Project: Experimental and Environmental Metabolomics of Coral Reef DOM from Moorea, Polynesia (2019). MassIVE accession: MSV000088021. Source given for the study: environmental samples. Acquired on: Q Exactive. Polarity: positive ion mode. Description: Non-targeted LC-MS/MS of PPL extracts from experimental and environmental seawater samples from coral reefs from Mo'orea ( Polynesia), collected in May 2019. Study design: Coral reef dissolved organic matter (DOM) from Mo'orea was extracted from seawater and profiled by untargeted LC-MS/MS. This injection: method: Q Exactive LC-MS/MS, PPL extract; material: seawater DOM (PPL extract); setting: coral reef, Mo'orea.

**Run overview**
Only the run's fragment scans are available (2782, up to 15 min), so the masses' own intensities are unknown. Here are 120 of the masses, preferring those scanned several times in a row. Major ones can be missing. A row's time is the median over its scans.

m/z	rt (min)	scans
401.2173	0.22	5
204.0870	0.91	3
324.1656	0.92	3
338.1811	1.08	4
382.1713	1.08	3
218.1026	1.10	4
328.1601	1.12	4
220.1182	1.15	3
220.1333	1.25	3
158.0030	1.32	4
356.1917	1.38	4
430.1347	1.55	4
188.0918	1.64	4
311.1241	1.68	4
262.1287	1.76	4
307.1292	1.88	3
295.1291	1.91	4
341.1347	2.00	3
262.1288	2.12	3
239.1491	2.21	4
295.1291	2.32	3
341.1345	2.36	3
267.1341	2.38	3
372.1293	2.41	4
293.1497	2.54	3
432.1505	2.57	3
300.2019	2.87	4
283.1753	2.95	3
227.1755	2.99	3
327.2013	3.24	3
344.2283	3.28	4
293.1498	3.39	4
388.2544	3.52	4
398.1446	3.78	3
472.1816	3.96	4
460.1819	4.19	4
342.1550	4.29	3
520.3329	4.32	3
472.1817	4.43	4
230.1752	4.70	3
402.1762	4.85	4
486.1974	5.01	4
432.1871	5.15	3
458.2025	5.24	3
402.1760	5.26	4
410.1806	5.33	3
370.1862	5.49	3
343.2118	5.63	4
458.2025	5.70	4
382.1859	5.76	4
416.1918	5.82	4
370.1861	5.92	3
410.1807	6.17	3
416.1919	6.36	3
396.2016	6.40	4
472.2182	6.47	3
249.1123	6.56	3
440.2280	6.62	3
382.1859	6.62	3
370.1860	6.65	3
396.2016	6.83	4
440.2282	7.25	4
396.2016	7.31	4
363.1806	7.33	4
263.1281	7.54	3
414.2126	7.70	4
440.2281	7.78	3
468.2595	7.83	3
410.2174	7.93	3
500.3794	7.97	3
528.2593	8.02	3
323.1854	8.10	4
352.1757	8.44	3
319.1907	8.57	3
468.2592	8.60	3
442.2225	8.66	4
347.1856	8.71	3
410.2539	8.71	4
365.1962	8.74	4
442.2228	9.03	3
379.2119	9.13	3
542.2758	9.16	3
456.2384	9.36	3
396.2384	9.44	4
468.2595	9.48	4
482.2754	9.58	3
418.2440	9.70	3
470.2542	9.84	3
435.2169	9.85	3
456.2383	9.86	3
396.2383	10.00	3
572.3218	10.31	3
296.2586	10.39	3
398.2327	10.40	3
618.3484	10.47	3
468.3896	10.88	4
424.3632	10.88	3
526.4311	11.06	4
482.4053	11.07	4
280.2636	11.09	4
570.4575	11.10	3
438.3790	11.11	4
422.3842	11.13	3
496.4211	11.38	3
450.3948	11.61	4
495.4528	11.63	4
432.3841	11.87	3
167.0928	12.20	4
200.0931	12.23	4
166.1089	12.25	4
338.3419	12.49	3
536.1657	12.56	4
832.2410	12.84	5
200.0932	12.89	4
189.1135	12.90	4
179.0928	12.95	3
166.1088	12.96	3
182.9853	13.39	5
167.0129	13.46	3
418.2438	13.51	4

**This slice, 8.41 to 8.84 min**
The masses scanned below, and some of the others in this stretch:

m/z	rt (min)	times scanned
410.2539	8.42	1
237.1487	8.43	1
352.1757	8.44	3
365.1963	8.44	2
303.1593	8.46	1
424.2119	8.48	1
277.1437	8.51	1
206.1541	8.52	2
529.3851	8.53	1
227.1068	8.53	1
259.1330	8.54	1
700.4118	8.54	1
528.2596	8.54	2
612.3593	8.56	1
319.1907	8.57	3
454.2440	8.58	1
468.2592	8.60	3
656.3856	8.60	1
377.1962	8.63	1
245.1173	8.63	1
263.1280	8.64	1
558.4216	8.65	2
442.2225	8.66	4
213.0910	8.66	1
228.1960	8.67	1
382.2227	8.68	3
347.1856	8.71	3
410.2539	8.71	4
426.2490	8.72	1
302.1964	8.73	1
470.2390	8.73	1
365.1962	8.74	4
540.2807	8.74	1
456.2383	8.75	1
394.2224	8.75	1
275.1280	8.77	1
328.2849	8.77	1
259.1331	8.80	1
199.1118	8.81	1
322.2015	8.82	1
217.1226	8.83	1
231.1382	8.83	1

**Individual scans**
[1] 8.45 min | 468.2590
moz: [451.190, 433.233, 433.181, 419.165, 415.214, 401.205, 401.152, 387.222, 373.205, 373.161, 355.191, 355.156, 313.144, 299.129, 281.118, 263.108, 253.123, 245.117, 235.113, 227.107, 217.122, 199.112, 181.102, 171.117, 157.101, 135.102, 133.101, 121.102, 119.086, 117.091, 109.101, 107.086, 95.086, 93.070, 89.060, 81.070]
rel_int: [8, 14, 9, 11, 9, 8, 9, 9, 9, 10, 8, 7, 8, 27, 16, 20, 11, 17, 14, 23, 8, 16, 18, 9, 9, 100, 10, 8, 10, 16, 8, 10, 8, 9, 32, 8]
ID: C24H38NO8+; most likely C24H34O8 as [M+NH4]+. No structure assigned. This scan alone may not settle the call. Confidence 0.91.
Annotated peaks:
81.070 C6H9+
89.060 C4H9O2+
93.070 C7H9+
95.086 C7H11+
107.086 C8H11+
109.101 C8H13+
117.091 C6H13O2+
119.086 C9H11+
121.102 C9H13+
133.101 C10H13+
135.102 C6H15O3+
157.101 C12H13+
171.117 C13H15+
181.102 C14H13+
199.112 C14H15O+
217.122 C14H17O2+
227.107 C15H15O2+
235.113 C17H15O+
245.117 C15H17O3+
253.123 C17H17O2+
355.191 C22H27O4+

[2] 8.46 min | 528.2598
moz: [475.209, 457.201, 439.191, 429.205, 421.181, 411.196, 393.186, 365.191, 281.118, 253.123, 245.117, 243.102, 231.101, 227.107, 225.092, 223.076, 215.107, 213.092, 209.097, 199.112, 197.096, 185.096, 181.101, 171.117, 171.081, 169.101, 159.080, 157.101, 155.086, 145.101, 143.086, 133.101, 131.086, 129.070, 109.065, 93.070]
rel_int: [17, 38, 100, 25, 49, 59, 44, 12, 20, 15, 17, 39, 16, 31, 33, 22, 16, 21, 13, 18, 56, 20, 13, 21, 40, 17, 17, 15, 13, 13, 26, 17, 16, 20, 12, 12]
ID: C29H38NO8+; most likely C29H34O8 as [M+NH4]+. No structure assigned. Confidence 0.93.
Annotated peaks:
93.070 C7H9+
109.065 C7H9O+
129.070 C10H9+
131.086 C10H11+
133.101 C10H13+
143.086 C11H11+
145.101 C11H13+
155.086 C12H11+
157.101 C12H13+
159.080 C11H11O+
169.101 C13H13+
171.081 C12H11O+
171.117 C13H15+
181.101 C14H13+
185.096 C13H13O+
197.096 C14H13O+
199.112 C14H15O+
213.092 C14H13O2+
215.107 C14H15O2+
223.076 C15H11O2+
225.092 C15H13O2+
227.107 C15H15O2+
243.102 C15H15O3+
245.117 C15H17O3+
253.123 C17H17O2+
281.118 C18H17O3+
365.191 C27H25O+
393.186 C28H25O2+
411.196 C28H27O3+
429.205 C28H29O4+
439.191 C29H27O4+
457.201 C29H29O5+

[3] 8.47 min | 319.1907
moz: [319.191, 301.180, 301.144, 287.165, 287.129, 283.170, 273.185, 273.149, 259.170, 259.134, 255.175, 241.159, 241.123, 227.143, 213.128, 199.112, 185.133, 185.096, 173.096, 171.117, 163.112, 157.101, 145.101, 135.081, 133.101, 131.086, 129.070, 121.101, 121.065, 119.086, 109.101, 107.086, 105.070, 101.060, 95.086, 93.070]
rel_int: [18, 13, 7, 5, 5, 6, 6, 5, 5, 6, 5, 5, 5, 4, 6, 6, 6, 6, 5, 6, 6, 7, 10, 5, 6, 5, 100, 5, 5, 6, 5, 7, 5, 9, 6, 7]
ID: Composition C19H27O4+; not identified further. Confidence 1.00.
Annotated peaks:
93.070 C7H9+
95.086 C7H11+
101.060 C5H9O2+
105.070 C8H9+
107.086 C8H11+
109.101 C8H13+
119.086 C9H11+
121.065 C8H9O+
121.101 C9H13+
129.070 C10H9+
131.086 C10H11+
133.101 C10H13+
135.081 C9H11O+
145.101 C11H13+
157.101 C12H13+
163.112 C11H15O+
171.117 C13H15+
173.096 C12H13O+
185.096 C13H13O+
185.133 C14H17+
199.112 C14H15O+
213.128 C15H17O+
227.143 C16H19O+ (C3H8O3 lost)
241.123 C16H17O2+
241.159 C17H21O+ (C2H6O3 lost)
255.175 C18H23O+ (CH2O2 + H2O lost)
259.134 C16H19O3+ (C3H8O lost)
259.170 C17H23O2+ (C2H4O2 lost)
273.149 C17H21O3+ (C2H6O lost)
273.185 C18H25O2+ (CH2O2 lost)
283.170 C19H23O2+ (2 H2O lost)
287.165 C18H23O3+ (CH4O lost)
301.180 C19H25O3+ (H2O lost)
319.191 C19H27O4+ precursor

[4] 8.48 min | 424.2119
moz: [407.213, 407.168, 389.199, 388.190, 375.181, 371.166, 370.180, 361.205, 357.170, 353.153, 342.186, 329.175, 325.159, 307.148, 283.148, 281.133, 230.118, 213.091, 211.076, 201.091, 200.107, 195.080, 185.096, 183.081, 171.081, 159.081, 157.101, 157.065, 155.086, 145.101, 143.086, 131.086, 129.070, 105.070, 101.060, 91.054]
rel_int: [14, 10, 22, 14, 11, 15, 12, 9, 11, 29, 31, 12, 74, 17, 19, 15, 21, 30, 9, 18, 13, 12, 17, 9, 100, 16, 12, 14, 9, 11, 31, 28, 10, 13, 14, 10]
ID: C25H30NO5+; most likely C25H29NO5 as [M+H]+. No structure assigned. Confidence 0.83.
Annotated peaks:
91.054 C7H7+
101.060 C5H9O2+
105.070 C8H9+
129.070 C10H9+
131.086 C10H11+
143.086 C11H11+
145.101 C11H13+
155.086 C12H11+
157.065 C11H9O+
157.101 C12H13+
159.081 C11H11O+
171.081 C12H11O+
183.081 C13H11O+
185.096 C13H13O+
195.080 C14H11O+
200.107 C13H14NO+
201.091 C13H13O2+
211.076 C14H11O2+
213.091 C14H13O2+
230.118 C14H16NO2+
281.133 C22H17+
283.148 C22H19+
307.148 C24H19+
325.159 C24H21O+
329.175 C20H25O4+ (C5H5NO lost)
342.186 C24H24NO+
357.170 C21H25O5+ (C4H5N lost)
370.180 C25H24NO2+ (3 H2O lost)
388.190 C25H26NO3+ (2 H2O lost)
389.199 C25H27NO3+•

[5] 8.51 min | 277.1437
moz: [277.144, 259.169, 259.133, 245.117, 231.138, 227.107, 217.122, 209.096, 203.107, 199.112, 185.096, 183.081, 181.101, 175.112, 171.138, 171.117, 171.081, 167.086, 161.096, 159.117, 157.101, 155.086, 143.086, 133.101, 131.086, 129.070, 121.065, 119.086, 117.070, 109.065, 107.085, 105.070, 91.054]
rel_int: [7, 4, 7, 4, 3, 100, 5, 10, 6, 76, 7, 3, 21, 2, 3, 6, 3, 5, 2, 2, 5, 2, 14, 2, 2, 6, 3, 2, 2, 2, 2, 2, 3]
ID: Composition C16H21O4+; not identified further. Confidence 1.00.
Annotated peaks:
129.070 C10H9+
143.086 C11H11+
157.101 C12H13+
167.086 C13H11+
171.117 C13H15+
181.101 C14H13+
185.096 C13H13O+ (C3H8O3 lost)
199.112 C14H15O+ (C2H6O3 lost)
203.107 C13H15O2+ (C3H6O2 lost)
209.096 C15H13O+
217.122 C14H17O2+ (C2H4O2 lost)
227.107 C15H15O2+
259.133 C16H19O3+ (H2O lost)
277.144 C16H21O4+ precursor

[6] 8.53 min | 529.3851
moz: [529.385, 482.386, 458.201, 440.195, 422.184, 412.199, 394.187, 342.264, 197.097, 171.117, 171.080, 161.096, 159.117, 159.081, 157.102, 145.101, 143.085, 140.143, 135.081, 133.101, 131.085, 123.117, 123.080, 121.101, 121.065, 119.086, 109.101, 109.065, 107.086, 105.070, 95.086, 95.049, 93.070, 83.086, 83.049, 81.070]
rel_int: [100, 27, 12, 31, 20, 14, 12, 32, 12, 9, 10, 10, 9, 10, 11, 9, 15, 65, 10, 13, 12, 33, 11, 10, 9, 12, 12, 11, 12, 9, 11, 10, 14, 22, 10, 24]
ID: Ranked ion formulas (unconfirmed): C28H53N2O7+, score 0.38. Small ions: 171.117 C13H15+, 159.117 C12H15+, 157.102 C12H13+, 145.101 C11H13+, 143.085 C11H11+, 140.143 C9H18N+, 135.081 C9H11O+, 133.101 C10H13+, 131.085 C10H11+, 123.117 C9H15+, 123.080 C8H11O+, 121.101 C9H13+, 121.065 C8H9O+, 119.086 C9H11+, 109.101 C8H13+, 109.065 C7H9O+, 107.086 C8H11+, 105.070 C8H9+, 95.086 C7H11+, 95.049 C6H7O+, 93.070 C7H9+, 83.086 C6H11+, 83.049 C5H7O+, 81.070 C6H9+.

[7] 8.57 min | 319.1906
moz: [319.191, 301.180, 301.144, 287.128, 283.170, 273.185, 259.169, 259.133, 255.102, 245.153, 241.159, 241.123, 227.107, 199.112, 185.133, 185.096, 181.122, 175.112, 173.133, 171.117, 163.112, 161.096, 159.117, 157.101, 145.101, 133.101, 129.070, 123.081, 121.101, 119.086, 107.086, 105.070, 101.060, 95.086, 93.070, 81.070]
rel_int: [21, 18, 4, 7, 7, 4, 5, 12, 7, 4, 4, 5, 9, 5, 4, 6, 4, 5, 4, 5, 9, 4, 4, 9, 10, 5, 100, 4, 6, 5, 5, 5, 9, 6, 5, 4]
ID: Composition C19H27O4+; not identified further. This scan alone may not settle the call. Confidence 0.98.
Annotated peaks:
93.070 C7H9+
95.086 C7H11+
101.060 C5H9O2+
105.070 C8H9+
107.086 C8H11+
119.086 C9H11+
121.101 C9H13+
129.070 C10H9+
133.101 C10H13+
145.101 C11H13+
157.101 C12H13+
159.117 C12H15+
163.112 C11H15O+
171.117 C13H15+
175.112 C12H15O+
185.096 C13H13O+
199.112 C14H15O+
241.123 C16H17O2+
241.159 C17H21O+ (C2H6O3 lost)
259.133 C16H19O3+ (C3H8O lost)
259.169 C17H23O2+ (C2H4O2 lost)
273.185 C18H25O2+ (CH2O2 lost)
283.170 C19H23O2+ (2 H2O lost)
301.180 C19H25O3+ (H2O lost)
319.191 C19H27O4+ precursor

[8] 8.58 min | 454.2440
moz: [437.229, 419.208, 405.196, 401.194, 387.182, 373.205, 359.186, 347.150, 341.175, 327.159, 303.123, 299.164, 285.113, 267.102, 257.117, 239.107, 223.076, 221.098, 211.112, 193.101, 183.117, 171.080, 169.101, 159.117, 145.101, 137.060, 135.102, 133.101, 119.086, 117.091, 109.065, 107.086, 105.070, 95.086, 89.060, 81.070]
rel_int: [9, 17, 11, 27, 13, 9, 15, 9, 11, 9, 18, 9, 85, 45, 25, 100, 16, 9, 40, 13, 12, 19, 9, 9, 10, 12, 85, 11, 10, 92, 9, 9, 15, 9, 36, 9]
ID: C23H36NO8+; most likely C23H32O8 as [M+NH4]+. No structure assigned. Confidence 0.91.
Annotated peaks:
81.070 C6H9+
89.060 C4H9O2+
95.086 C7H11+
105.070 C8H9+
107.086 C8H11+
109.065 C7H9O+
117.091 C6H13O2+
119.086 C9H11+
133.101 C10H13+
135.102 C6H15O3+
137.060 C8H9O2+
145.101 C11H13+
159.117 C12H15+
169.101 C13H13+
171.080 C12H11O+
183.117 C14H15+
193.101 C15H13+
211.112 C15H15O+
223.076 C15H11O2+
239.107 C16H15O2+
327.159 C20H23O4+
341.175 C21H25O4+
359.186 C21H27O5+

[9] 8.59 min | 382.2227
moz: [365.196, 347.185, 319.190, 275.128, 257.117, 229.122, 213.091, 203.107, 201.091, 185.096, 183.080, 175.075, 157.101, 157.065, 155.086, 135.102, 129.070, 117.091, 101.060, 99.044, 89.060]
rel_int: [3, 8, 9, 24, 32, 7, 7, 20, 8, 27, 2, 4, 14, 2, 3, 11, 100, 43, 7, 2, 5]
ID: C20H32NO6+; most likely C20H28O6 as [M+NH4]+. No structure assigned. Confidence 0.99.
Annotated peaks:
89.060 C4H9O2+
101.060 C5H9O2+
117.091 C6H13O2+
129.070 C10H9+
135.102 C6H15O3+
157.101 C12H13+
175.075 C11H11O2+
185.096 C13H13O+
201.091 C13H13O2+
203.107 C13H15O2+
319.190 C19H27O4+ (CH5NO2 lost)
347.185 C20H27O5+ (H2O + NH3 lost)

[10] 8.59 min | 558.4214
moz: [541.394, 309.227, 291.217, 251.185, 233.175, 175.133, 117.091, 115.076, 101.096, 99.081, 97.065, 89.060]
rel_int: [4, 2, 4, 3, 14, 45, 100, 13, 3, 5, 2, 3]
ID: Tentatively PPG (9), CC(O)COC(C)COC(C)COC(C)COC(C)COC(C)COC(C)COC(C)COC(C)CO (C27H56O10, [M+NH4]+). Confidence 0.67.
Annotated peaks:
99.081 C6H11O+
115.076 C6H11O2+
117.091 C6H13O2+
175.133 C9H19O3+
233.175 C12H25O4+
Chance of each structure for C27H56O10 [M+NH4]+:
67% PPG (9), CC(O)COC(C)COC(C)COC(C)COC(C)COC(C)COC(C)COC(C)COC(C)CO
33% something else

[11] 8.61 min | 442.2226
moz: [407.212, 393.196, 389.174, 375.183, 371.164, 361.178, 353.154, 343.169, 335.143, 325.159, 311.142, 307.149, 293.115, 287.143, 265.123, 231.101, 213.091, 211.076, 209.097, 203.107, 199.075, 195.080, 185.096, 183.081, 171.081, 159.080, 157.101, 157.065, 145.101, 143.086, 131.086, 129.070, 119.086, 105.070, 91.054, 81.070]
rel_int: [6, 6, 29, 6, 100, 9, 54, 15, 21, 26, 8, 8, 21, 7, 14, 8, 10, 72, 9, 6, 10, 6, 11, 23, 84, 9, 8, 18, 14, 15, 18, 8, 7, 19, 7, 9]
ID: C25H32NO6+; most likely C25H28O6 as [M+NH4]+. No structure assigned. Confidence 0.95.
Annotated peaks:
81.070 C6H9+
91.054 C7H7+
105.070 C8H9+
119.086 C9H11+
129.070 C10H9+
131.086 C10H11+
143.086 C11H11+
145.101 C11H13+
157.065 C11H9O+
157.101 C12H13+
159.080 C11H11O+
171.081 C12H11O+
183.081 C13H11O+
185.096 C13H13O+
195.080 C14H11O+
199.075 C13H11O2+
203.107 C13H15O2+
209.097 C15H13O+
211.076 C14H11O2+
213.091 C14H13O2+
231.101 C14H15O3+
265.123 C18H17O2+
307.149 C24H19+
325.159 C24H21O+
343.169 C24H23O2+
353.154 C25H21O2+
371.164 C25H23O3+

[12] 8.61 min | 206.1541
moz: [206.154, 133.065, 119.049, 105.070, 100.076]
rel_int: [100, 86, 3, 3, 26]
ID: C13H20NO+; most likely C13H19NO as [M+H]+. No structure assigned. Confidence 0.99. Class: Benzene and substituted derivatives.
Annotated peaks:
100.076 C5H10NO+
133.065 C9H9O+ (C4H11N lost)
206.154 C13H20NO+ precursor

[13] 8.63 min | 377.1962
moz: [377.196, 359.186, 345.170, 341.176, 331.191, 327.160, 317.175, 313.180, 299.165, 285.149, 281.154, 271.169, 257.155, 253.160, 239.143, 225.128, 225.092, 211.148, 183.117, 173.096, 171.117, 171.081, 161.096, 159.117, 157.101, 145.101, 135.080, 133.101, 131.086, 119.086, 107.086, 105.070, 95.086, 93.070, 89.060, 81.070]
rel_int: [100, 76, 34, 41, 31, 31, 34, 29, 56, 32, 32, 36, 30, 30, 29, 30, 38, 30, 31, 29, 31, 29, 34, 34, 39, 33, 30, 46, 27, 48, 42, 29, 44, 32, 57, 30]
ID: C21H29O6+; most likely C21H28O6 as [M+H]+. No structure assigned. Confidence 0.87.
Annotated peaks:
81.070 C6H9+
93.070 C7H9+
95.086 C7H11+
105.070 C8H9+
107.086 C8H11+
119.086 C9H11+
131.086 C10H11+
133.101 C10H13+
135.080 C9H11O+
145.101 C11H13+
157.101 C12H13+
159.117 C12H15+
161.096 C11H13O+
171.081 C12H11O+
171.117 C13H15+
173.096 C12H13O+
183.117 C14H15+
211.148 C16H19+
225.128 C16H17O+
239.143 C17H19O+
253.160 C18H21O+
271.169 C18H23O2+
281.154 C19H21O2+
285.149 C18H21O3+ (C3H8O3 lost)
299.165 C19H23O3+ (C2H6O3 lost)
313.180 C20H25O3+ (CH2O2 + H2O lost)
317.175 C19H25O4+ (C2H4O2 lost)
327.160 C20H23O4+
331.191 C20H27O4+ (CH2O2 lost)
341.176 C21H25O4+ (2 H2O lost)
345.170 C20H25O5+ (CH4O lost)
359.186 C21H27O5+ (H2O lost)
377.196 C21H29O6+ precursor

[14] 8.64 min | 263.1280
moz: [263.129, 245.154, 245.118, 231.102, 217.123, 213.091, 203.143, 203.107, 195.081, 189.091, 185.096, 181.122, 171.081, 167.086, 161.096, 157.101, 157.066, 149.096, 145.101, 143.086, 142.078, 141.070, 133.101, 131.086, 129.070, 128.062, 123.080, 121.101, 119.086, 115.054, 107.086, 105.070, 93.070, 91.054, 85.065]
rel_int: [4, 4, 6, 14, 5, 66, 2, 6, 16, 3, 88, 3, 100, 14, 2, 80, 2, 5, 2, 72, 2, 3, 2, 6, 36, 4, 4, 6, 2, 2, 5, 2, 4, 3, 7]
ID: C15H19O4+; most likely C15H18O4 as [M+H]+. No structure assigned. Confidence 0.89.
Annotated peaks:
85.065 C5H9O+
93.070 C7H9+
107.086 C8H11+
121.101 C9H13+
129.070 C10H9+
131.086 C10H11+
143.086 C11H11+
149.096 C10H13O+
157.101 C12H13+
167.086 C13H11+
171.081 C12H11O+ (C3H8O3 lost)
185.096 C13H13O+ (C2H6O3 lost)
195.081 C14H11O+
203.107 C13H15O2+ (C2H4O2 lost)
213.091 C14H13O2+
217.123 C14H17O2+ (CH2O2 lost)
231.102 C14H15O3+ (CH4O lost)
245.118 C15H17O3+ (H2O lost)
263.129 C15H19O4+ precursor

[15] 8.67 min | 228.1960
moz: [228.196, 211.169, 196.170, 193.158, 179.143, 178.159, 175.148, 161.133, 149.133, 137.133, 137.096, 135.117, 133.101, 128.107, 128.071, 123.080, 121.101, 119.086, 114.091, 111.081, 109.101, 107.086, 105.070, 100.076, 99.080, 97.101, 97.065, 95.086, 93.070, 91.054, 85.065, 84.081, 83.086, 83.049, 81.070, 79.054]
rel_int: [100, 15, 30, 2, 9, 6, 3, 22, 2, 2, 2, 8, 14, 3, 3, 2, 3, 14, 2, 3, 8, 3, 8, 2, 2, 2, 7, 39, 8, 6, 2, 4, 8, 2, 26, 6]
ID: C13H26NO2+; most likely C13H25NO2 as [M+H]+. No structure assigned. Confidence 0.89.
Annotated peaks:
79.054 C6H7+
81.070 C6H9+
83.049 C5H7O+
83.086 C6H11+
84.081 C5H10N+
85.065 C5H9O+
91.054 C7H7+
93.070 C7H9+
95.086 C7H11+
97.065 C6H9O+
97.101 C7H13+
99.080 C6H11O+
100.076 C5H10NO+
105.070 C8H9+
107.086 C8H11+
109.101 C8H13+
111.081 C7H11O+
114.091 C6H12NO+
119.086 C9H11+
121.101 C9H13+
123.080 C8H11O+
128.071 C6H10NO2+
128.107 C7H14NO+
133.101 C10H13+
135.117 C10H15+
137.133 C10H17+ (C3H9NO2 lost)
149.133 C11H17+
161.133 C12H17+
175.148 C13H19+ (2 H2O + NH3 lost)
178.159 C12H20N+
179.143 C12H19O+
193.158 C13H21O+ (H2O + NH3 lost)
196.170 C12H22NO+ (CH4O lost)
211.169 C13H23O2+ (NH3 lost)
228.196 C13H26NO2+ precursor

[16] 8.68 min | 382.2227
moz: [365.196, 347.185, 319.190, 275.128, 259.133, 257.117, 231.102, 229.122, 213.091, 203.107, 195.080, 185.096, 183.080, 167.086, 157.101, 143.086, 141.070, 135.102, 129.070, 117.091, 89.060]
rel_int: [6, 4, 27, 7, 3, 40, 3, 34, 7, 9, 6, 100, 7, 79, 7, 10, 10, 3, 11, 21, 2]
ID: C20H32NO6+; most likely C20H28O6 as [M+NH4]+. No structure assigned. Confidence 0.98.
Annotated peaks:
117.091 C6H13O2+
129.070 C10H9+
141.070 C11H9+
143.086 C11H11+
157.101 C12H13+
167.086 C13H11+
183.080 C13H11O+
185.096 C13H13O+
195.080 C14H11O+
203.107 C13H15O2+
319.190 C19H27O4+ (CH5NO2 lost)
365.196 C20H29O6+ (NH3 lost)

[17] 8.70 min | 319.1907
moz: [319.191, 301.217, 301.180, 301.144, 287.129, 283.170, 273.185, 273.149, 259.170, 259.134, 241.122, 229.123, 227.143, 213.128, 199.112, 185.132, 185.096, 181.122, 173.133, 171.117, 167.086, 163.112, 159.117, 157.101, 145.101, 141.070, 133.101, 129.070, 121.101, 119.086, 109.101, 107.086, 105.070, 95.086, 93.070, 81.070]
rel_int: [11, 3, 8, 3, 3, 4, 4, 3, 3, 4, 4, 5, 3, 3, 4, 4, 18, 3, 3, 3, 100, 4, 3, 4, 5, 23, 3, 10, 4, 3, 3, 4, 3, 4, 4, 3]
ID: Composition C19H27O4+; not identified further. Confidence 1.00.
Annotated peaks:
107.086 C8H11+
121.101 C9H13+
129.070 C10H9+
141.070 C11H9+
145.101 C11H13+
163.112 C11H15O+
167.086 C13H11+
185.096 C13H13O+
229.123 C15H17O2+ (C4H10O2 lost)
301.180 C19H25O3+ (H2O lost)
319.191 C19H27O4+ precursor

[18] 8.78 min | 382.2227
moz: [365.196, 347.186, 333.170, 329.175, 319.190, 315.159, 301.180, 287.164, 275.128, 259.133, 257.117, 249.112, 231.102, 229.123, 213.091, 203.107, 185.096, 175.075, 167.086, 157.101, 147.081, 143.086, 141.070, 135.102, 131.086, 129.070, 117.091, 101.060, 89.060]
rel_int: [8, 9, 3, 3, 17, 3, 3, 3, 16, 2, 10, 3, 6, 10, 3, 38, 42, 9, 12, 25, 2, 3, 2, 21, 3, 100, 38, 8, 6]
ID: C20H32NO6+; most likely C20H28O6 as [M+NH4]+. No structure assigned. Confidence 0.98.
Annotated peaks:
89.060 C4H9O2+
101.060 C5H9O2+
117.091 C6H13O2+
129.070 C10H9+
135.102 C6H15O3+
157.101 C12H13+
167.086 C13H11+
175.075 C11H11O2+
185.096 C13H13O+
203.107 C13H15O2+
319.190 C19H27O4+ (CH5NO2 lost)
347.186 C20H27O5+ (H2O + NH3 lost)
365.196 C20H29O6+ (NH3 lost)

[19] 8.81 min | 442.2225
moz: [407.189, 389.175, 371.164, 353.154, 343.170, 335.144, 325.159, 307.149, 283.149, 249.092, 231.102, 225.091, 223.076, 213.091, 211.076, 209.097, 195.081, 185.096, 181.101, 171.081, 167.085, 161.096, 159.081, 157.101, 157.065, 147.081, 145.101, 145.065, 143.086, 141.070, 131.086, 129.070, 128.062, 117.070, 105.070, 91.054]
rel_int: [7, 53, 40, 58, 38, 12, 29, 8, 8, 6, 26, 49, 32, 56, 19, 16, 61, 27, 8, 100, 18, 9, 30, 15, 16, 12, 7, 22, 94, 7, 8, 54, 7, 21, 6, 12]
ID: C25H32NO6+; most likely C25H28O6 as [M+NH4]+. No structure assigned. Confidence 0.98.
Annotated peaks:
91.054 C7H7+
105.070 C8H9+
117.070 C9H9+
129.070 C10H9+
131.086 C10H11+
141.070 C11H9+
143.086 C11H11+
145.065 C10H9O+
145.101 C11H13+
147.081 C10H11O+
157.065 C11H9O+
157.101 C12H13+
159.081 C11H11O+
161.096 C11H13O+
167.085 C13H11+
171.081 C12H11O+
181.101 C14H13+
185.096 C13H13O+
195.081 C14H11O+
209.097 C15H13O+
211.076 C14H11O2+
213.091 C14H13O2+
223.076 C15H11O2+
225.091 C15H13O2+
231.102 C14H15O3+
249.092 C17H13O2+
283.149 C22H19+
307.149 C24H19+
325.159 C24H21O+
343.170 C24H23O2+
353.154 C25H21O2+
371.164 C25H23O3+
389.175 C25H25O4+ (2 H2O + NH3 lost)

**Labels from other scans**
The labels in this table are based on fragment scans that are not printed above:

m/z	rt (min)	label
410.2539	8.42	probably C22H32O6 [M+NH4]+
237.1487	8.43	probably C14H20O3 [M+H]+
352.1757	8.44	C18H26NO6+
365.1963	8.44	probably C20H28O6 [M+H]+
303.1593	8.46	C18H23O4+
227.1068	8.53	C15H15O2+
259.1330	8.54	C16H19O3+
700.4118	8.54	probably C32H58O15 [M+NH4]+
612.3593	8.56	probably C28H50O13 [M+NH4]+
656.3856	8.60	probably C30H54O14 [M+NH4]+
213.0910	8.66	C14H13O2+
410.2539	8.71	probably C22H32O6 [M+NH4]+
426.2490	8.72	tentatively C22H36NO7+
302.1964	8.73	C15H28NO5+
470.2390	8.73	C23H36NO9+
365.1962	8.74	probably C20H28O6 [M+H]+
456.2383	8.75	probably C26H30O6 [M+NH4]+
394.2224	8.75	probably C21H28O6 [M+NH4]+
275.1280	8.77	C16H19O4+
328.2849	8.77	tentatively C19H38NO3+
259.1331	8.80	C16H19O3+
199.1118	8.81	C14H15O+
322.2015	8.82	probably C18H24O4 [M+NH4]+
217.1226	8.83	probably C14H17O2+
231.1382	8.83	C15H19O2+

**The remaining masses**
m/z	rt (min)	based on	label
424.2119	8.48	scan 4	probably C25H29NO5 [M+H]+
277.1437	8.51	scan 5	C16H21O4+
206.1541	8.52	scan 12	probably C13H19NO [M+H]+
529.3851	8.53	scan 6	not assigned
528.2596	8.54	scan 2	probably C29H34O8 [M+NH4]+
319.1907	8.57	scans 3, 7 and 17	C19H27O4+
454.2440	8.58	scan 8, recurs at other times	probably C23H32O8 [M+NH4]+ (perhaps background, or a peak's tail)
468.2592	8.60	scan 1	probably C24H34O8 [M+NH4]+
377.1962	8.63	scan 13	probably C21H28O6 [M+H]+
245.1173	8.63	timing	probably [M+H-H2O]+ of the molecule that gives 263.1280 (C15H18O4)
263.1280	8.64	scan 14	probably C15H18O4 [M+H]+
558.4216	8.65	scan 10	tentatively PPG (9), C27H56O10 [M+NH4]+, usually a lab contaminant
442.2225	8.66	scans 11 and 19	probably C25H28O6 [M+NH4]+
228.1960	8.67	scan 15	probably C13H25NO2 [M+H]+
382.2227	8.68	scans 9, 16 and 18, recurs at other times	probably C20H28O6 [M+NH4]+ (perhaps background, or a peak's tail)
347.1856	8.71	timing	probably [M+H-H2O]+ of the molecule that gives 365.1962 (C20H28O6)
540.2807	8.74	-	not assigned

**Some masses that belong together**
- At 8.64 min, 2 masses probably come from one molecule, C15H18O4: 263.1280 [M+H]+ and 245.1173 [M+H-H2O]+.
- At 8.74 min, 2 masses probably come from one molecule, C20H28O6: 365.1962 [M+H]+ and 347.1856 [M+H-H2O]+.